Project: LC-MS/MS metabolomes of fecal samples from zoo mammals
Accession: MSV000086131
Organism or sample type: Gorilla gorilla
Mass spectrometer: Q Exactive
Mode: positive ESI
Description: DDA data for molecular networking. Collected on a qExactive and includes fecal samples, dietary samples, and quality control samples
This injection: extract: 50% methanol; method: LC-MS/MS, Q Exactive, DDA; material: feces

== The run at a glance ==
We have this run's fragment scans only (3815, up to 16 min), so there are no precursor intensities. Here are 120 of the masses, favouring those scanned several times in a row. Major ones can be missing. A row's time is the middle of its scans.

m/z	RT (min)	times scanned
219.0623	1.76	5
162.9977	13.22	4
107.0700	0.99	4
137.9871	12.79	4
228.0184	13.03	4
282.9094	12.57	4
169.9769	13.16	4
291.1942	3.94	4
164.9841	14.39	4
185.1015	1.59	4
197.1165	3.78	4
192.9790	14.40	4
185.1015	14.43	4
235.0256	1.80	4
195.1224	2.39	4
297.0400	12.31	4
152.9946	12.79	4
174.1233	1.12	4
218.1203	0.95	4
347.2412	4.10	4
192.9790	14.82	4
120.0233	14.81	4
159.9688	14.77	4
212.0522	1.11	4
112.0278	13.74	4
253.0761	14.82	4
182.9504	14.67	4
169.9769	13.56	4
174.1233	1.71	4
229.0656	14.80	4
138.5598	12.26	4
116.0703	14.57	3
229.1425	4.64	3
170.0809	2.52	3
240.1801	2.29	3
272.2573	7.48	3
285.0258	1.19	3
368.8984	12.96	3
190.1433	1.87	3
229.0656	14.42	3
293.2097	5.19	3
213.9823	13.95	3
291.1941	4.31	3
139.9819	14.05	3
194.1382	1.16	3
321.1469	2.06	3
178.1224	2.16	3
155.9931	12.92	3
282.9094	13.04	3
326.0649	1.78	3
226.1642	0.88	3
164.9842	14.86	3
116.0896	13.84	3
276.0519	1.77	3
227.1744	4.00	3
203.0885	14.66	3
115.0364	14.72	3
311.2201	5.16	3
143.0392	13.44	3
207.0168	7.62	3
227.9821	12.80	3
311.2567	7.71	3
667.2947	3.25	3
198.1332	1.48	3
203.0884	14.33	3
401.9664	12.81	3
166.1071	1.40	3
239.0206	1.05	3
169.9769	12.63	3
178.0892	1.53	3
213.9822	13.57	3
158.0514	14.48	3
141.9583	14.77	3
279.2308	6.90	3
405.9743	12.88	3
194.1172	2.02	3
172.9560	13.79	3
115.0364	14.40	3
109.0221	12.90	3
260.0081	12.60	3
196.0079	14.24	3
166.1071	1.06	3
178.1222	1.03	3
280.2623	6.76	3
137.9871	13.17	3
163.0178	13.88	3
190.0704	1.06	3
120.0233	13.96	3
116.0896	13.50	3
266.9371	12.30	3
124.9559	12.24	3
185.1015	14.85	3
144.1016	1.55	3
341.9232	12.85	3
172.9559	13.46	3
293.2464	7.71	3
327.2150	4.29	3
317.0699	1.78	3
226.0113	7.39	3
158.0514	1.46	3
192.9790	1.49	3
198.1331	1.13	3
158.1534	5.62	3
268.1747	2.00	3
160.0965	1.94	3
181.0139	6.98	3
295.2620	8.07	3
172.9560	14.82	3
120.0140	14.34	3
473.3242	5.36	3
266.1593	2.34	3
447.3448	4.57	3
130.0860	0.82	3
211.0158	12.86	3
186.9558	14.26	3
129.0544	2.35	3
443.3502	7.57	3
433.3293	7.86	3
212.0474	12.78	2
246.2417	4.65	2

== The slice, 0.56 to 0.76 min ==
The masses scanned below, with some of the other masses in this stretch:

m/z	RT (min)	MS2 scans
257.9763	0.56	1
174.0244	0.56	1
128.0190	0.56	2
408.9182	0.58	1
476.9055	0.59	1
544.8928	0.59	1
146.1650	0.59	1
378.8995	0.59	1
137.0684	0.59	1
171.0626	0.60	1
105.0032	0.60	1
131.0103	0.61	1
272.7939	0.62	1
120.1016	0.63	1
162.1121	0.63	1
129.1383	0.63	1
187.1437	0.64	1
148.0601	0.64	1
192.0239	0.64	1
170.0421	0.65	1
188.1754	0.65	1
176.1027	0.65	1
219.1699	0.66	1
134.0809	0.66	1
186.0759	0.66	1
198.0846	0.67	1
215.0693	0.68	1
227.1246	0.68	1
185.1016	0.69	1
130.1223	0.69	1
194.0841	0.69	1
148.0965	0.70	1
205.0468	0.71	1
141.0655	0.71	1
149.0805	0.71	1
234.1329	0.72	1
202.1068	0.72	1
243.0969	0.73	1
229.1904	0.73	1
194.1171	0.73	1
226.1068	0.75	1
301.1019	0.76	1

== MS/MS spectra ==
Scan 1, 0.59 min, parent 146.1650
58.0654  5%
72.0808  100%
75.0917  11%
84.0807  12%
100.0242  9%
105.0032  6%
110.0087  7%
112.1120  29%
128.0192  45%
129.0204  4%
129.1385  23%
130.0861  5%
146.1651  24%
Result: Best structure, with high confidence: spermidine, NCCCCNCCCN (C7H19N3, [M+H]+). Class: Organonitrogen compounds.
Candidates for C7H19N3 [M+H]+, with the chance of each: spermidine, NCCCCNCCCN, p=92%; none of these, p=8%
Peak formulas, by exact mass: 58.0654 C3H8N+; 72.0808 C4H10N+ (*CCCCN); 75.0917 C3H11N2+; 129.1385 C7H17N2+; 146.1651 C7H20N3+ (precursor)

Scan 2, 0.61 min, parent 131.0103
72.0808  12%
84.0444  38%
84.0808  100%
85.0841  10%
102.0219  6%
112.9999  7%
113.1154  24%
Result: No confident formula. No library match.

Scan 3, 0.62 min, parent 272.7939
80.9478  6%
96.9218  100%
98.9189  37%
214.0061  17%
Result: Likely inorganic or metal-containing ion.

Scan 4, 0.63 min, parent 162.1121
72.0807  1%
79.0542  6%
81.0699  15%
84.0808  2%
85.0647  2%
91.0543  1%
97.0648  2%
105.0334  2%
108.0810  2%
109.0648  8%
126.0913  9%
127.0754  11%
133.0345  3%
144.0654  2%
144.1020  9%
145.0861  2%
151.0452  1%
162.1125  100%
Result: The ion is C7H16NO3+.
Peak formulas, by exact mass: 72.0807 C4H10N+; 79.0542 C6H7+; 81.0699 C6H9+; 84.0808 C5H10N+; 85.0647 C5H9O+; 91.0543 C7H7+; 97.0648 C6H9O+; 108.0810 C7H10N+; 109.0648 C7H9O+; 126.0913 C7H12NO+; 127.0754 C7H11O2+; 144.1020 C7H14NO2+; 145.0861 C7H13O3+; 162.1125 C7H16NO3+ (precursor)

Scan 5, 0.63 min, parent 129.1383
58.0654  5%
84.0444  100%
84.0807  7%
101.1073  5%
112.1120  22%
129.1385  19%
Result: Comes out with scan 1, and together they fit one molecule, C7H19N3, as [M+H]+ there and [M+H-NH3]+ here. That would make the ion C7H17N2+.

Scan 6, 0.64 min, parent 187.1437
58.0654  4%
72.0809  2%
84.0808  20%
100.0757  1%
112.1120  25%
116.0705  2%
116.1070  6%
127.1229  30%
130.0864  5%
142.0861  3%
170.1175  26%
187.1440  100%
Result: Likely formula C9H18N2O2 ([M+H]+, ion C9H19N2O2+).
Candidates for C9H18N2O2 [M+H]+, with the chance of each: 2-[1-(3-aminopropyl)pyrrolidin-2-yl]acetic acid, NCCCN1CCCC1CC(=O)O, p=44%; none of these, p=56%
Peak formulas, by exact mass: 58.0654 C3H8N+; 72.0809 C4H10N+; 84.0808 C5H10N+; 100.0757 C5H10NO+; 112.1120 C7H14N+; 116.0705 C5H10NO2+; 116.1070 C6H14NO+; 127.1229 C7H15N2+; 130.0864 C6H12NO2+; 142.0861 C7H12NO2+; 170.1175 C9H16NO2+; 187.1440 C9H19N2O2+ (precursor)

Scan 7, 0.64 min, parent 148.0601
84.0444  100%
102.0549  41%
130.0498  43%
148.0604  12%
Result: Putatively glutamic acid (C5H9NO4, [M+H]+): NC(CCC(=O)O)C(=O)O. Class: Organic acids and derivatives > Carboxylic acids and derivatives.
Peak formulas, by exact mass: 84.0444 C4H6NO+; 102.0549 C4H8NO2+; 130.0498 C5H8NO3+; 148.0604 C5H10NO4+ (precursor)

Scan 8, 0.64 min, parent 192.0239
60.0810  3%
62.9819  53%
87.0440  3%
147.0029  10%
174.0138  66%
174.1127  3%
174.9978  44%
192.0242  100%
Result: Appears at about the same time as scan 7, and together they fit one molecule, C5H9NO4, as [M+H]+ there and [M+2Na-H]+ here. Without that clue: Neutral losses: NH3 to 174.9978, H2O to 174.0138, CH3NO to 147.0029, C5H7NO3 to 62.9819. No confident formula. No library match.

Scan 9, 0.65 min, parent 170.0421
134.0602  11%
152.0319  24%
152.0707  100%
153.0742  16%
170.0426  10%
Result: Comes out with scan 7, and the two masses fit one molecule, C5H9NO4, as [M+H]+ there and [M+Na]+ here. That would make the ion C5H9NNaO4+.

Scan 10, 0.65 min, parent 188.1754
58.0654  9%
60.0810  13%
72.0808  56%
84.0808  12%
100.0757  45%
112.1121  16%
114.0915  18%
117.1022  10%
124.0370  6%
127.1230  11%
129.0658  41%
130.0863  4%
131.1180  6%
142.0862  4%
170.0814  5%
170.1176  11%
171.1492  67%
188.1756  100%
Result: C9H21N3O, [M+H]+: N1-Acetylspermidine or an isomer (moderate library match). C(CCNCCCCN)NC(C)=O. (Organic acids and derivatives > Carboximidic acids and derivatives).
Peak formulas, by exact mass: 58.0654 C3H8N+; 60.0810 C3H10N+; 72.0808 C4H10N+; 84.0808 C5H10N+; 100.0757 C5H10NO+; 112.1121 C7H14N+; 114.0915 C6H12NO+; 117.1022 C5H13N2O+; 127.1230 C7H15N2+; 131.1180 C6H15N2O+; 171.1492 C9H19N2O+; 188.1756 C9H22N3O+ (precursor)

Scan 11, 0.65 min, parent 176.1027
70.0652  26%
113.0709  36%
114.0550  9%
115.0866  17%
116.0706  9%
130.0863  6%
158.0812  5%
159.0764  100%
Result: [M+H]+, C6H13N3O3, C(CNC(N)=O)CC(N)C(=O)O, Citrulline [level 2]. Belongs to Carboxylic acids and derivatives.
Peak formulas, by exact mass: 70.0652 C4H8N+; 113.0709 C5H9N2O+; 114.0550 C5H8NO2+; 115.0866 C5H11N2O+; 116.0706 C5H10NO2+ (*CCCC(N)C(=O)O); 159.0764 C6H11N2O3+

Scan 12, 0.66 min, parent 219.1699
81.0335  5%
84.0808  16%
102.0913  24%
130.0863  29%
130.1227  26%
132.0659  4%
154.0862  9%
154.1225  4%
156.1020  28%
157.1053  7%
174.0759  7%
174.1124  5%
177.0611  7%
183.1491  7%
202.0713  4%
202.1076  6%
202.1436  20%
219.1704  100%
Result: The ion is C10H23N2O3+.
Peak formulas, by exact mass: 81.0335 C5H5O+; 84.0808 C5H10N+; 102.0913 C5H12NO+; 130.0863 C6H12NO2+; 130.1227 C7H16NO+; 132.0659 C5H10NO3+; 154.1225 C9H16NO+; 156.1020 C8H14NO2+; 174.1124 C8H16NO3+; 183.1491 C10H19N2O+; 202.1436 C10H20NO3+; 219.1704 C10H23N2O3+ (precursor)

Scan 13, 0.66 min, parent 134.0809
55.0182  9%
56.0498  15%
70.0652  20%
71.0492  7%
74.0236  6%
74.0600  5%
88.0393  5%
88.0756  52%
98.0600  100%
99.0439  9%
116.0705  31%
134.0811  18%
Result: The ion is C5H12NO3+. Class: Carboxylic acids and derivatives.
Peak formulas, by exact mass: 55.0182 C3H3O+; 56.0498 C3H6N+; 70.0652 C4H8N+; 71.0492 C4H7O+; 74.0236 C2H4NO2+; 74.0600 C3H8NO+; 88.0393 C3H6NO2+; 88.0756 C4H10NO+; 98.0600 C5H8NO+; 99.0439 C5H7O2+; 116.0705 C5H10NO2+; 134.0811 C5H12NO3+ (precursor)

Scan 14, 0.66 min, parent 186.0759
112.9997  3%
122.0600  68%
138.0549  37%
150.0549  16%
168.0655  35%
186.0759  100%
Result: The ion is C8H12NO4+.
Peak formulas, by exact mass: 122.0600 C7H8NO+; 138.0549 C7H8NO2+; 150.0549 C8H8NO2+; 168.0655 C8H10NO3+; 186.0759 C8H12NO4+ (precursor)

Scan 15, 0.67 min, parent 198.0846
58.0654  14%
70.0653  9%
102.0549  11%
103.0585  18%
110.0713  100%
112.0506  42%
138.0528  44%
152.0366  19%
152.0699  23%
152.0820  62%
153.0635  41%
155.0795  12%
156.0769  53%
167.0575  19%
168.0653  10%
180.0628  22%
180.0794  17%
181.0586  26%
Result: Appears at about the same time as scan 11, and together they fit one molecule, C6H13N3O3, as [M+H]+ there and [M+Na]+ here. Without that clue: Neutral losses: NH3 to 181.0586, HNCO to 155.0795, CH3NO to 153.0635. Fragments with one fitting formula: 156.0769 C6H10N3O2+, 102.0549 C4H8NO2+, 70.0653 C4H8N+, 58.0654 C3H8N+. No confident formula. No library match.

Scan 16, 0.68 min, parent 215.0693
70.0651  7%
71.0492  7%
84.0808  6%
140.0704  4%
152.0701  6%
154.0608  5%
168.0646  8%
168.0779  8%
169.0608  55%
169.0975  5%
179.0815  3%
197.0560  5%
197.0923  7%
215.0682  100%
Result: Fragments with one fitting formula: 140.0704 C7H10NO2+, 84.0808 C5H10N+, 71.0492 C4H7O+, 70.0651 C4H8N+. No confident formula. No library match.

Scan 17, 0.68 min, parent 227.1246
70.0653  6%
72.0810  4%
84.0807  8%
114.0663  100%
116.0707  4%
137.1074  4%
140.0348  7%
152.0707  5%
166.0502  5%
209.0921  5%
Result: The ion is C8H15N6O2+. A better scan would help confirm this.
Peak formulas, by exact mass: 70.0653 C4H8N+; 72.0810 C4H10N+; 84.0807 C5H10N+; 114.0663 C4H8N3O+

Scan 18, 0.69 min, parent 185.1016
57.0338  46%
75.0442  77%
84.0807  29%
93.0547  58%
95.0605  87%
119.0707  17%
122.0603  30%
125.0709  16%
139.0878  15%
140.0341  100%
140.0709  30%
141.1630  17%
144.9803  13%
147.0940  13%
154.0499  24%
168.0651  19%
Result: The ion at 93.0547 would be the monomer if this is a proton-bound dimer. Fragments with one fitting formula: 140.0709 C7H10NO2+, 125.0709 C6H9N2O+, 119.0707 C5H11O3+, 95.0605 C5H7N2+, 93.0547 C3H9O3+, 84.0807 C5H10N+, 57.0338 C3H5O+. No confident formula. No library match.

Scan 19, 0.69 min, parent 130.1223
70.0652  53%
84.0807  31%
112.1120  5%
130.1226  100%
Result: The ion is C7H16NO+.
Peak formulas, by exact mass: 70.0652 C4H8N+; 84.0807 C5H10N+; 112.1120 C7H14N+; 130.1226 C7H16NO+ (precursor)

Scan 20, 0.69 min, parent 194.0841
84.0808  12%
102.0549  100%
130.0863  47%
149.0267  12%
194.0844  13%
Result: Likely formula C7H15NO3S ([M+H]+, ion C7H16NO3S+). Class: Carboxylic acids and derivatives.
Candidates for C7H15NO3S [M+H]+, with the chance of each: CCNC(CCS(C)=O)C(=O)O (in silico), p=19%; none of these, p=81%
Peak formulas, by exact mass: 84.0808 C5H10N+; 102.0549 C4H8NO2+; 130.0863 C6H12NO2+; 149.0267 C5H9O3S+; 194.0844 C7H16NO3S+ (precursor)

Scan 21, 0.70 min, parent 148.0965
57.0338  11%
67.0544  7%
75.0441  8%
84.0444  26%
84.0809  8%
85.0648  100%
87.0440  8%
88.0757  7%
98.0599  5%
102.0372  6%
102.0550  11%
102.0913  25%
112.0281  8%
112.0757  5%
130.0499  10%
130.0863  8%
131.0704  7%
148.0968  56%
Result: The ion is C6H14NO3+.
Peak formulas, by exact mass: 57.0338 C3H5O+; 67.0544 C5H7+; 75.0441 C3H7O2+; 84.0444 C4H6NO+; 84.0809 C5H10N+; 85.0648 C5H9O+; 87.0440 C4H7O2+; 88.0757 C4H10NO+; 98.0599 C5H8NO+; 102.0550 C4H8NO2+; 102.0913 C5H12NO+; 112.0757 C6H10NO+; 130.0863 C6H12NO2+; 131.0704 C6H11O3+; 148.0968 C6H14NO3+ (precursor)

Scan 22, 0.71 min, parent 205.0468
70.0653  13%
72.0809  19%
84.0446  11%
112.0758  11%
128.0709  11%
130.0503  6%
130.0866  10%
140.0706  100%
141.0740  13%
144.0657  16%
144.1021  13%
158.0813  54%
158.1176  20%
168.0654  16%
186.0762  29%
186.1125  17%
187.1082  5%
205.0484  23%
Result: Fragments with one fitting formula: 130.0503 C5H8NO3+, 84.0446 C4H6NO+, 72.0809 C4H10N+, 70.0653 C4H8N+. No confident formula. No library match.

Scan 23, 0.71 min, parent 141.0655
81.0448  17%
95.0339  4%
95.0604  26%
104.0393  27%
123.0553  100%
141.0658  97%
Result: [M+H]+ of C6H8N2O2; best candidate, uncertain: imidazole propionate, O=C(O)CCc1c[nH]cn1. Class: Azoles.
Candidates for C6H8N2O2 [M+H]+, with the chance of each: imidazole propionate, O=C(O)CCc1c[nH]cn1, p=52%; 2-(1,2-dihydropyrazin-2-yl)acetic acid, O=C(O)CC1C=NC=CN1, p=5%; none of these, p=43%
Peak formulas, by exact mass: 81.0448 C4H5N2+; 95.0604 C5H7N2+; 123.0553 C6H7N2O+; 141.0658 C6H9N2O2+ (precursor)

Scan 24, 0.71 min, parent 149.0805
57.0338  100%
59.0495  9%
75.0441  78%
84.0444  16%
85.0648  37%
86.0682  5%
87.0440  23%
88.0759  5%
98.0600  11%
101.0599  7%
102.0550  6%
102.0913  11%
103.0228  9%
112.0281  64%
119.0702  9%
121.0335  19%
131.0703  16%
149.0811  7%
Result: The ion is C6H13O4+.
Peak formulas, by exact mass: 57.0338 C3H5O+; 59.0495 C3H7O+; 75.0441 C3H7O2+; 85.0648 C5H9O+; 87.0440 C4H7O2+; 101.0599 C5H9O2+; 119.0702 C5H11O3+; 131.0703 C6H11O3+; 149.0811 C6H13O4+ (precursor)

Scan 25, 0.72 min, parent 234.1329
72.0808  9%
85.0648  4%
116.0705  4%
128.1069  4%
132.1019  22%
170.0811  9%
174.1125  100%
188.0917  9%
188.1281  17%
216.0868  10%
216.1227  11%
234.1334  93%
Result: Likely formula C10H19NO5 ([M+H]+, ion C10H20NO5+).
Peak formulas, by exact mass: 72.0808 C4H10N+; 85.0648 C5H9O+; 116.0705 C5H10NO2+; 128.1069 C7H14NO+; 132.1019 C6H14NO2+; 170.0811 C8H12NO3+; 174.1125 C8H16NO3+; 188.0917 C8H14NO4+; 188.1281 C9H18NO3+; 216.1227 C10H18NO4+; 234.1334 C10H20NO5+ (precursor)

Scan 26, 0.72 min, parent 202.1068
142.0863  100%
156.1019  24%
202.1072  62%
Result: The ion is C9H16NO4+. Class: Carboxylic acids and derivatives.
Peak formulas, by exact mass: 142.0863 C7H12NO2+; 156.1019 C8H14NO2+; 202.1072 C9H16NO4+ (precursor)

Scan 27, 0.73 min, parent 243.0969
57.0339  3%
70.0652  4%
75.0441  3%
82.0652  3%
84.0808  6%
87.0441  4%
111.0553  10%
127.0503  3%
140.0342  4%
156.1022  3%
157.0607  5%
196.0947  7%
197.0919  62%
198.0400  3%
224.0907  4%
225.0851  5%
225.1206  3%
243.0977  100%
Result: Likely formula C10H14N2O5 ([M+H]+, ion C10H15N2O5+).
Peak formulas, by exact mass: 57.0339 C3H5O+; 70.0652 C4H8N+; 75.0441 C3H7O2+; 82.0652 C5H8N+; 84.0808 C5H10N+; 87.0441 C4H7O2+; 111.0553 C5H7N2O+; 127.0503 C5H7N2O2+; 140.0342 C6H6NO3+; 156.1022 C8H14NO2+; 157.0607 C6H9N2O3+; 197.0919 C9H13N2O3+; 198.0400 C8H8NO5+; 243.0977 C10H15N2O5+ (precursor)

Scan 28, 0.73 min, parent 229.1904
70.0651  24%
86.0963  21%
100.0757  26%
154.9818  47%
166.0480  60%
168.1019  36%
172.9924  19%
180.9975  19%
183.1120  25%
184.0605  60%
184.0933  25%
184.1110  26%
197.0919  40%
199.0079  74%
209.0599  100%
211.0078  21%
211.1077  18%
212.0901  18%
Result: Fragments with one fitting formula: 100.0757 C5H10NO+, 86.0963 C5H12N+, 70.0651 C4H8N+. No confident formula. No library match.

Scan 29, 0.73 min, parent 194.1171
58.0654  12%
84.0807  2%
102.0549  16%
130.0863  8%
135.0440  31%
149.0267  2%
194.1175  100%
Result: Tentatively (4-carboxyphenyl)methyl-trimethylazanium, C[N+](C)(C)Cc1ccc(C(=O)O)cc1 or a related isomer (C11H16NO2, [M]+).
Candidates for C11H16NO2 [M]+, with the chance of each: (4-carboxyphenyl)methyl-trimethylazanium, C[N+](C)(C)Cc1ccc(C(=O)O)cc1, p=47%; (3-carboxyphenyl)methyl-trimethylazanium, C[N+](C)(C)Cc1cccc(C(=O)O)c1, p=6%; none of these, p=47%
Peak formulas, by exact mass: 58.0654 C3H8N+; 84.0807 C5H10N+; 102.0549 C4H8NO2+; 130.0863 C6H12NO2+; 135.0440 C8H7O2+; 194.1175 C11H16NO2+ (precursor)

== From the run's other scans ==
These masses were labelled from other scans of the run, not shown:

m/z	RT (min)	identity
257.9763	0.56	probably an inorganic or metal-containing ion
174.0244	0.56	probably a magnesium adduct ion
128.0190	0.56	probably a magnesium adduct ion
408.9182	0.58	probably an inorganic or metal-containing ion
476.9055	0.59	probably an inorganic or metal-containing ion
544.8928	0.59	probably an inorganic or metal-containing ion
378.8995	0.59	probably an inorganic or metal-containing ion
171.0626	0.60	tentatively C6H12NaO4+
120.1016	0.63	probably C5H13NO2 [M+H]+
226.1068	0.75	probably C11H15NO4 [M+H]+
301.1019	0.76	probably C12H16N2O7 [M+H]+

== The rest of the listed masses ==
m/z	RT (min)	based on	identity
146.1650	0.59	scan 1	spermidine, C7H19N3 [M+H]+
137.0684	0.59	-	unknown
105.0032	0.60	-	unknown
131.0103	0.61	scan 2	unknown
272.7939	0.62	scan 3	probably an inorganic or metal-containing ion
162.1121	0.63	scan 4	C7H16NO3+
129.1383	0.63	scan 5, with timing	probably [M+H-NH3]+ of the molecule that gives 146.1650 (spermidine)
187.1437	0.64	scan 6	probably C9H18N2O2 [M+H]+
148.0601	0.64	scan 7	putatively glutamic acid, C5H9NO4 [M+H]+
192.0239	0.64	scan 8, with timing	probably [M+2Na-H]+ of the molecule that gives 148.0601 (putatively glutamic acid)
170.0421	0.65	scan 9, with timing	probably [M+Na]+ of the molecule that gives 148.0601 (putatively glutamic acid)
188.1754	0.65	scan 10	tentatively N1-Acetylspermidine or an isomer, C9H21N3O [M+H]+
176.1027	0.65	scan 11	putatively Citrulline, C6H13N3O3 [M+H]+
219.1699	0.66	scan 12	C10H23N2O3+
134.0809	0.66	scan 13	C5H12NO3+
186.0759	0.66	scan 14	C8H12NO4+
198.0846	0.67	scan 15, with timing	probably [M+Na]+ of the molecule that gives 176.1027 (putatively Citrulline)
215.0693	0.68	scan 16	unknown
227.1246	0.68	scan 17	probably C8H15N6O2+
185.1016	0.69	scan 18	unknown
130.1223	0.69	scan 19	C7H16NO+
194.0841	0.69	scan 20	probably C7H15NO3S [M+H]+
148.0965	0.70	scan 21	C6H14NO3+
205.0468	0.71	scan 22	unknown
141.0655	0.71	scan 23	tentatively imidazole propionate, C6H8N2O2 [M+H]+
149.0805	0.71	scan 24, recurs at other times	C6H13O4+ (perhaps background, or a peak's tail)
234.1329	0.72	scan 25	probably C10H19NO5 [M+H]+
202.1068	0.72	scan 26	C9H16NO4+
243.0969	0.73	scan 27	probably C10H14N2O5 [M+H]+
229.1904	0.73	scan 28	unknown
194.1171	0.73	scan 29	tentatively (4-carboxyphenyl)methyl-trimethylazanium or an isomer, C11H16NO2 [M]+, usually a lab contaminant

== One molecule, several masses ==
- At 0.59 min, 2 masses probably come from one molecule, spermidine (C7H19N3): 146.1650 [M+H]+ and 129.1383 [M+H-NH3]+.
- At 0.64 min, 3 masses probably come from one molecule, putatively glutamic acid (C5H9NO4): 148.0601 [M+H]+, 170.0421 [M+Na]+ and 192.0239 [M+2Na-H]+.
- At 0.65 min, 2 masses probably come from one molecule, putatively Citrulline (C6H13N3O3): 176.1027 [M+H]+ and 198.0846 [M+Na]+.